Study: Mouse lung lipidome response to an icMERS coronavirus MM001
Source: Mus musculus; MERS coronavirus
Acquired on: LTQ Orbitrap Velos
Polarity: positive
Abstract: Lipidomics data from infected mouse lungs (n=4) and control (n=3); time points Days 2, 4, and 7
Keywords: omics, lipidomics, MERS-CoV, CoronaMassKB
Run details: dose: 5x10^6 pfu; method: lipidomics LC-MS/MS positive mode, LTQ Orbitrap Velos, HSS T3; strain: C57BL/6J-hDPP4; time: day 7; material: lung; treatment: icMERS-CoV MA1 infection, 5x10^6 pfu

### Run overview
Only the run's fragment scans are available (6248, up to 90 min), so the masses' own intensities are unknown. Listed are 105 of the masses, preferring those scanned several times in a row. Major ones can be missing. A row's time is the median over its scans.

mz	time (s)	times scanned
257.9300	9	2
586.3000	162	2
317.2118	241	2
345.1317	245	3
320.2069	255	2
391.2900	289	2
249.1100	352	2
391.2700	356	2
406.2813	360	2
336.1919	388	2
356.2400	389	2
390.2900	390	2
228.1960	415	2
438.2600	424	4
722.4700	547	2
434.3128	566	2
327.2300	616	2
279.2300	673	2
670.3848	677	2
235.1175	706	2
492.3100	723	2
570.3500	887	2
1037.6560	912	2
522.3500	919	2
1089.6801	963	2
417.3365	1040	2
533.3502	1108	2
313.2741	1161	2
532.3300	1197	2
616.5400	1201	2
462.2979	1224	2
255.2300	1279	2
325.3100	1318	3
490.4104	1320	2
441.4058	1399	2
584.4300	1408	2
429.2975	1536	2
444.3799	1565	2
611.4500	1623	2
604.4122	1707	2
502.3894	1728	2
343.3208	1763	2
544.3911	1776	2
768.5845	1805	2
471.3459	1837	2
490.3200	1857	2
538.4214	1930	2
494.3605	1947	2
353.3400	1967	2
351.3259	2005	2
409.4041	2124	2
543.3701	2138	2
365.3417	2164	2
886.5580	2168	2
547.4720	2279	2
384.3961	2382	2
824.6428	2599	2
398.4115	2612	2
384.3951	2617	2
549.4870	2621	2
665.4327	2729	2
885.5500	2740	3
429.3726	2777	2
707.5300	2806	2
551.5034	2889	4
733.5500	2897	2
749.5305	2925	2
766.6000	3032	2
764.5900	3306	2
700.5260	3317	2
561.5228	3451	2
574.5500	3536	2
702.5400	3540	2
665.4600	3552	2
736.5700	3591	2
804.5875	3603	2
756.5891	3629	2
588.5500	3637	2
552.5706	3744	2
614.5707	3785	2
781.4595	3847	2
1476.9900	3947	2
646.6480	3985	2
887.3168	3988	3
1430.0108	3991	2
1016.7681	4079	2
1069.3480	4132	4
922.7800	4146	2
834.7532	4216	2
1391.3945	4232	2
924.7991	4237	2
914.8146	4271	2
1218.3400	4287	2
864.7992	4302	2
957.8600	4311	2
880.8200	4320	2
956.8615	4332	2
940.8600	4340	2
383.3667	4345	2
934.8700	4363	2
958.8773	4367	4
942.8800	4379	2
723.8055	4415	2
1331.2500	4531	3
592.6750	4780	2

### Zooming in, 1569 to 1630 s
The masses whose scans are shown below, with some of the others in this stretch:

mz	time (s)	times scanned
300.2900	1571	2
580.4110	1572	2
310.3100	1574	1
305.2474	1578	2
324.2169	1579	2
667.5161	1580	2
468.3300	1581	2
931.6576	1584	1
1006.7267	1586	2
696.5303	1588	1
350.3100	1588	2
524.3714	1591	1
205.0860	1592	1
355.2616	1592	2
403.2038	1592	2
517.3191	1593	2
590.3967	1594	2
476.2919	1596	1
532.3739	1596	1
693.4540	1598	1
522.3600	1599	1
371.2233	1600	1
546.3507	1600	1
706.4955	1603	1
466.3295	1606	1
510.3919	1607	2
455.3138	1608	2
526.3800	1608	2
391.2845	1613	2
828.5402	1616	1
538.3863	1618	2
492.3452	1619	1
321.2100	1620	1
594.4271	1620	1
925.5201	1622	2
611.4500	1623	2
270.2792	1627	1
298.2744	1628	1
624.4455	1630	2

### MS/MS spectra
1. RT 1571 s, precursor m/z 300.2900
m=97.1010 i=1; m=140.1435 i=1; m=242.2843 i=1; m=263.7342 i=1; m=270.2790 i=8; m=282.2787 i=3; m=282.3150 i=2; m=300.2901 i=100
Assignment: Ion C18H38NO2+, likely [M+H]+ of C18H37NO2; structure open. Confidence 0.99.
Peak assignments:
- 97.1010 C7H13+
- 140.1435 C9H18N+
- 242.2843 C16H36N+ (loss of C2H2O2)
- 270.2790 C17H36NO+ (loss of CH2O)
- 282.2787 C18H36NO+ (loss of H2O)
- 300.2901 C18H38NO2+ precursor

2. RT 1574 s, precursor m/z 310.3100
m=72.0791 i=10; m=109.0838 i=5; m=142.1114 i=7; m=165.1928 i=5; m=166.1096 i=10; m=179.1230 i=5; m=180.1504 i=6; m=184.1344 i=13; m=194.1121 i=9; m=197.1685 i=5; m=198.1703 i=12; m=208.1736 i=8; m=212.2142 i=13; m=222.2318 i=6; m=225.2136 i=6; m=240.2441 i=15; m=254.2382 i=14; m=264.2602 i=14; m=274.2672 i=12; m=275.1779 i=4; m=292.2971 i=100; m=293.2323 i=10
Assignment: Best ion formula, uncertain: C20H40NO+.

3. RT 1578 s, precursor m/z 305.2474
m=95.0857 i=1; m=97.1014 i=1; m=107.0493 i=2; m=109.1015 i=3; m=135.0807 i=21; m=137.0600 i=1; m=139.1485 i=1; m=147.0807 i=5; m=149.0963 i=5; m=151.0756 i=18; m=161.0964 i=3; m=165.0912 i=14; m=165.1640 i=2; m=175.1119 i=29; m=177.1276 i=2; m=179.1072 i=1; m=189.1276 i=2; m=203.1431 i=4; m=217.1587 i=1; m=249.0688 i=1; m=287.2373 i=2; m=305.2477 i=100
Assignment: The ion is C20H33O2+. Confidence 1.00.
Peak assignments:
- 95.0857 C7H11+
- 97.1014 C7H13+
- 107.0493 C7H7O+
- 109.1015 C8H13+
- 135.0807 C9H11O+
- 139.1485 C10H19+
- 147.0807 C10H11O+
- 149.0963 C10H13O+
- 151.0756 C9H11O2+
- 161.0964 C11H13O+
- 165.0912 C10H13O2+
- 165.1640 C12H21+
- 175.1119 C12H15O+
- 177.1276 C12H17O+
- 179.1072 C11H15O2+
- 189.1276 C13H17O+
- 203.1431 C14H19O+
- 217.1587 C15H21O+ (loss of C5H12O)
- 287.2373 C20H31O+ (loss of H2O)
- 305.2477 C20H33O2+ precursor

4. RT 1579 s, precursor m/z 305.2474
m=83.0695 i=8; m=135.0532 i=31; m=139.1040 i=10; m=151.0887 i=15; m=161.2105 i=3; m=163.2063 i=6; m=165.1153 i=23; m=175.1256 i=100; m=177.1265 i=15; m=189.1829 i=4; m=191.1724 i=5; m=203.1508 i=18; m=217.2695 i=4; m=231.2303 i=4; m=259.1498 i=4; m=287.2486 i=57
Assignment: Best ion formula, uncertain: C20H33O2+. This scan alone may not settle the call. Some main peaks are unassigned, so the spectrum may be mixed.

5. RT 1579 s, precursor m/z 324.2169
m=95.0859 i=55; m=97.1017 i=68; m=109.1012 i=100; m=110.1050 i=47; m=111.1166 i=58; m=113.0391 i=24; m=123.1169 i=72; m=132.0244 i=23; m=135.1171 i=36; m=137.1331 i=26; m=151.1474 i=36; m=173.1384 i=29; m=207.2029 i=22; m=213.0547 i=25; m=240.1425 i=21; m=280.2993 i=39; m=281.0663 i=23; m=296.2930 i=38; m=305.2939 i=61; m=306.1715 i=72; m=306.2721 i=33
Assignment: Best ion formula, uncertain: C18H30NO4+. Confidence 0.80.
Peak assignments:
- 95.0859 C7H11+
- 97.1017 C7H13+
- 109.1012 C8H13+
- 111.1166 C8H15+
- 113.0391 C9H5+
- 123.1169 C9H15+
- 135.1171 C10H15+
- 137.1331 C10H17+
- 151.1474 C11H19+

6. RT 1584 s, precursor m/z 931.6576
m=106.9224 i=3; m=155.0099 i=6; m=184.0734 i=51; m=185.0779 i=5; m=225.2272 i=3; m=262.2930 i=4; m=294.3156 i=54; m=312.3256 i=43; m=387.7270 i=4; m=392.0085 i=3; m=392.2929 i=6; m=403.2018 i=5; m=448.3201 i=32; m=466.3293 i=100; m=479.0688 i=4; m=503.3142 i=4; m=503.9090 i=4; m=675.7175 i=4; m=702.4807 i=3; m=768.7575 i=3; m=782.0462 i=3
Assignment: Best ion formula, uncertain: C46H97N2O12P2+. Confidence 0.55.
Peak assignments:
- 184.0734 C5H15NO4P+
- 294.3156 C20H40N+
- 312.3256 C20H42NO+

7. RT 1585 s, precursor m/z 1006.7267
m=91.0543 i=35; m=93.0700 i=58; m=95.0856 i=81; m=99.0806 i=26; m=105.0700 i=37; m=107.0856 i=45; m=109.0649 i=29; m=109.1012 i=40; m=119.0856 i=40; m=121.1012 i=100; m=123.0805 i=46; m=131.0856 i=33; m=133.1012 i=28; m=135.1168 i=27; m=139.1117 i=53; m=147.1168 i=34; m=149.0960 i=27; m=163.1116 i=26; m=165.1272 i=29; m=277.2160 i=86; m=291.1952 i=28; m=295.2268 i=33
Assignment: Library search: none. No formula scored well. Small ions: 147.1168 C11H15+, 135.1168 C10H15+, 133.1012 C10H13+, 131.0856 C10H11+, 121.1012 C9H13+, 119.0856 C9H11+, 109.1012 C8H13+, 107.0856 C8H11+, 105.0700 C8H9+, 95.0856 C7H11+, 93.0700 C7H9+, 91.0543 C7H7+. Often a marker: 91.0543 (benzyl or tropylium); isomers are possible.

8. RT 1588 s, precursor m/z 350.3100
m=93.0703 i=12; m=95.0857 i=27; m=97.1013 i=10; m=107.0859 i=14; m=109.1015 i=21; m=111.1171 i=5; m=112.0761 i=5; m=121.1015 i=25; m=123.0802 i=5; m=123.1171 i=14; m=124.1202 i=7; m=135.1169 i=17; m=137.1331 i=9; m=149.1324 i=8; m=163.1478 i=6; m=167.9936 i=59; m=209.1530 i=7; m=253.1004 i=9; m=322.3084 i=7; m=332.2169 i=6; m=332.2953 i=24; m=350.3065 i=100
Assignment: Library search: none. No formula scored well. Small ions: 149.1324 C11H17+, 137.1331 C10H17+, 135.1169 C10H15+, 123.1171 C9H15+, 121.1015 C9H13+, 111.1171 C8H15+, 109.1015 C8H13+, 107.0859 C8H11+, 97.1013 C7H13+, 95.0857 C7H11+, 93.0703 C7H9+.

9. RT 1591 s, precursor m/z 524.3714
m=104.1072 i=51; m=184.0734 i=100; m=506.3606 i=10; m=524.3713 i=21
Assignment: lysophosphatidylcholine; LPC 18:0; C26H54NO7P; [M+H]+.
Peak assignments:
- 104.1072 C5H14NO+
- 184.0734 C5H15NO4P+
- 506.3606 C26H53NO6P+ (loss of H2O)
- 524.3713 C26H55NO7P+ precursor

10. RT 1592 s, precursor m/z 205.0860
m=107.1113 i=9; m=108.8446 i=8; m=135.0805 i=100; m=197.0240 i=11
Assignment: Ion C12H13O3+, likely [M+H]+ of C12H12O3; structure open. Confidence 0.72.
Peak assignments:
- 135.0805 C9H11O+ (loss of C3H2O2)

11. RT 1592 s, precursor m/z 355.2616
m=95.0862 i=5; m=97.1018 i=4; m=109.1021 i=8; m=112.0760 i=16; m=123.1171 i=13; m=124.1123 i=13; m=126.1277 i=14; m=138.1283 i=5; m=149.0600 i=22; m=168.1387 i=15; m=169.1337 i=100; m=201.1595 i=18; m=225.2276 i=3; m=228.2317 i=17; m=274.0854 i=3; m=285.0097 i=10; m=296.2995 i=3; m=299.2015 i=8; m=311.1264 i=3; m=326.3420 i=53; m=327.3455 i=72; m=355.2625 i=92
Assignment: Best ion formula, uncertain: C22H36NaO2+. This ion alone may not settle the call.

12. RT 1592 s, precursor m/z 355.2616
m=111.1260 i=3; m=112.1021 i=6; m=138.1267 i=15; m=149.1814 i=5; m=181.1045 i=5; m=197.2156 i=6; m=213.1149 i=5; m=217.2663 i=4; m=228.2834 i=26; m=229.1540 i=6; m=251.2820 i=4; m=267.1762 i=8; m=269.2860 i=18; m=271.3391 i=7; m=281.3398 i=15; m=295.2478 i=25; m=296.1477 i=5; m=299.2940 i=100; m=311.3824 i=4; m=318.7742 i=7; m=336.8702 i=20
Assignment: Best ion formula, uncertain: C22H36NaO2+. This ion alone may not settle the call.

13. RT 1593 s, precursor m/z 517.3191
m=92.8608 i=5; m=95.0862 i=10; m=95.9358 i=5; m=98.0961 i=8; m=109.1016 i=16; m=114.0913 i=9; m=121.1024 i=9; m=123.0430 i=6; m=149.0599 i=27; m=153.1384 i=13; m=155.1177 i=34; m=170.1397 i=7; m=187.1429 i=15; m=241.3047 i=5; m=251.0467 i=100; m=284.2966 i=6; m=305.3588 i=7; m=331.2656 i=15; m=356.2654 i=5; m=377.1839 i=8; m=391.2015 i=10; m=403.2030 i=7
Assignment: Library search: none. No formula scored well. Small ions: 153.1384 C9H17N2+, 121.1024 C9H13+, 109.1016 C8H13+, 98.0961 C6H12N+, 95.0862 C7H11+.

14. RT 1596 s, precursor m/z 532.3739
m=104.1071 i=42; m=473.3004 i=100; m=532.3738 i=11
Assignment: Likely the lipid PC O-18:0 (C26H56NO6P, [M+Na]+). Confidence 0.74.
Peak assignments:
- 104.1071 C5H14NO+
- 473.3004 C23H47NaO6P+ (loss of C3H9N)
- 532.3738 C26H56NNaO6P+ precursor

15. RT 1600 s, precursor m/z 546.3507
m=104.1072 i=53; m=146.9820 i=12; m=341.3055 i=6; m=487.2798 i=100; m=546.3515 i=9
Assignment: C26H54NO7P, seen as [M+Na]+: LPC 18:0.
Peak assignments:
- 104.1072 C5H14NO+
- 146.9820 C2H5NaO4P+
- 341.3055 C21H41O3+
- 487.2798 C23H45NaO7P+ (loss of C3H9N)
- 546.3515 C26H54NNaO7P+ precursor

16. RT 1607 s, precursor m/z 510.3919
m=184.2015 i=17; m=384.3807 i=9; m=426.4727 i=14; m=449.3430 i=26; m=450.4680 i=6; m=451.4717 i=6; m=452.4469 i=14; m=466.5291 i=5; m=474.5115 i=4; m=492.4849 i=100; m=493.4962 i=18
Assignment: Best ion formula, uncertain: C26H57NO6P+. Some main peaks are unassigned, so the spectrum may be mixed.

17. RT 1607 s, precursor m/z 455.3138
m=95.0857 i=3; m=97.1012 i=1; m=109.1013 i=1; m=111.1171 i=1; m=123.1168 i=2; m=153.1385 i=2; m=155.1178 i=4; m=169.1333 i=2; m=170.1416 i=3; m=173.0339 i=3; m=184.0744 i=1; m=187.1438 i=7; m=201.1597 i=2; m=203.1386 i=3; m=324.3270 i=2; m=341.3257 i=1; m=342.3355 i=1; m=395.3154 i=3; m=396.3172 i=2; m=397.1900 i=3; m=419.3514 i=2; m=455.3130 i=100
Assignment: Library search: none. No formula scored well. Small ions: 153.1385 C9H17N2+, 123.1168 C9H15+, 111.1171 C8H15+, 109.1013 C8H13+, 97.1012 C7H13+, 95.0857 C7H11+.

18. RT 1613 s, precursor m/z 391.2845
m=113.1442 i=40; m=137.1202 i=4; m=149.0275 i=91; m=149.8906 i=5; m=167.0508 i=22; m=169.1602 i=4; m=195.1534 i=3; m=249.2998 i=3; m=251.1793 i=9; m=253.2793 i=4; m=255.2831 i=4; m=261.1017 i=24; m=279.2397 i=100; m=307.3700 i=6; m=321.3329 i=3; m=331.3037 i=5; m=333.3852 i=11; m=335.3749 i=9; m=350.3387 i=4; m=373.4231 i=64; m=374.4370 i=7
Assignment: Best ion formula, uncertain: C24H39O4+. Some main peaks are unassigned, so the spectrum may be mixed.

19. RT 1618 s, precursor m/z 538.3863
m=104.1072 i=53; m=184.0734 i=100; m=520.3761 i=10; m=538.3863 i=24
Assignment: Level 3: LPC 19:0 | C27H56NO7P | [M+H]+.
Peak assignments:
- 104.1072 C5H14NO+
- 184.0734 C5H15NO4P+
- 520.3761 C27H55NO6P+ (loss of H2O)
- 538.3863 C27H57NO7P+ precursor

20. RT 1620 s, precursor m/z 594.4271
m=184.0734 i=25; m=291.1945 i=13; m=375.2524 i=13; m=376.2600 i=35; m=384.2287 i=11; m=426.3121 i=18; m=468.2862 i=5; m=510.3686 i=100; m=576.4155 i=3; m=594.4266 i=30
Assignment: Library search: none. Formula candidates: C34H61NO5P+, score 0.39.

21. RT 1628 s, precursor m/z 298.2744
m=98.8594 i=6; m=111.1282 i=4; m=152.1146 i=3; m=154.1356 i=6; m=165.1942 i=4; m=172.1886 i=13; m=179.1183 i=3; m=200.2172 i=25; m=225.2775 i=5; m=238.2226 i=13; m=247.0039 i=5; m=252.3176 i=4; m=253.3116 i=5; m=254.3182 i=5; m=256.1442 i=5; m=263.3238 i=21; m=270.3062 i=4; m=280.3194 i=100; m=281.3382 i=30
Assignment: Best ion formula, uncertain: C18H36NO2+. Some main peaks are unassigned, so the spectrum may be mixed.

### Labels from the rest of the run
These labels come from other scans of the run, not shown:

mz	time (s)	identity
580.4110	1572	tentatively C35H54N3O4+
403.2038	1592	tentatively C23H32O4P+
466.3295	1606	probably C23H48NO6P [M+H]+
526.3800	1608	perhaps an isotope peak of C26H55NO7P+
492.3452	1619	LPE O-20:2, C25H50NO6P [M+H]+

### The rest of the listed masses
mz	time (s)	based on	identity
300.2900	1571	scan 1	probably C18H37NO2 [M+H]+
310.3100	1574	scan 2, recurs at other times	tentatively C20H40NO+ (perhaps background, or a peak's tail)
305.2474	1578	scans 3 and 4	C20H33O2+
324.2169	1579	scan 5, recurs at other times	tentatively C18H30NO4+ (perhaps background, or a peak's tail)
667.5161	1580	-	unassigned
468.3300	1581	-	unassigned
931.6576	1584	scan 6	tentatively C46H97N2O12P2+
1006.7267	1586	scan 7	unassigned
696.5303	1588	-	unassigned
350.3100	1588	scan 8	unassigned
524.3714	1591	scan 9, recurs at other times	LPC 18:0, C26H54NO7P [M+H]+ (perhaps background, or a peak's tail)
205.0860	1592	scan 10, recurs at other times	probably C12H12O3 [M+H]+ (perhaps background, or a peak's tail)
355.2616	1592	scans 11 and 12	tentatively C22H36NaO2+
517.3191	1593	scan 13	unassigned
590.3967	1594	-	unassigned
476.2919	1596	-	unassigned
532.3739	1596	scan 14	likely PC O-18:0, C26H56NO6P [M+Na]+
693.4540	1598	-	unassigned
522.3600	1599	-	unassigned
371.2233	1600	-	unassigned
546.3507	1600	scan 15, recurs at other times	putatively LPC 18:0, C26H54NO7P [M+Na]+ (perhaps background, or a peak's tail)
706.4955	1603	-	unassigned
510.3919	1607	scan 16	tentatively C26H57NO6P+ (the spectrum may be mixed)
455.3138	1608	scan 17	unassigned
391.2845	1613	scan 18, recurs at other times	tentatively C24H39O4+ (the spectrum may be mixed) (perhaps background, or a peak's tail)
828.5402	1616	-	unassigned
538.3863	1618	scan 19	LPC 19:0, C27H56NO7P [M+H]+
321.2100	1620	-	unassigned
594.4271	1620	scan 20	unassigned
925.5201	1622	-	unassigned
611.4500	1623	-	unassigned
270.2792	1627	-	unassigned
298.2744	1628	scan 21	tentatively C18H36NO2+ (the spectrum may be mixed)
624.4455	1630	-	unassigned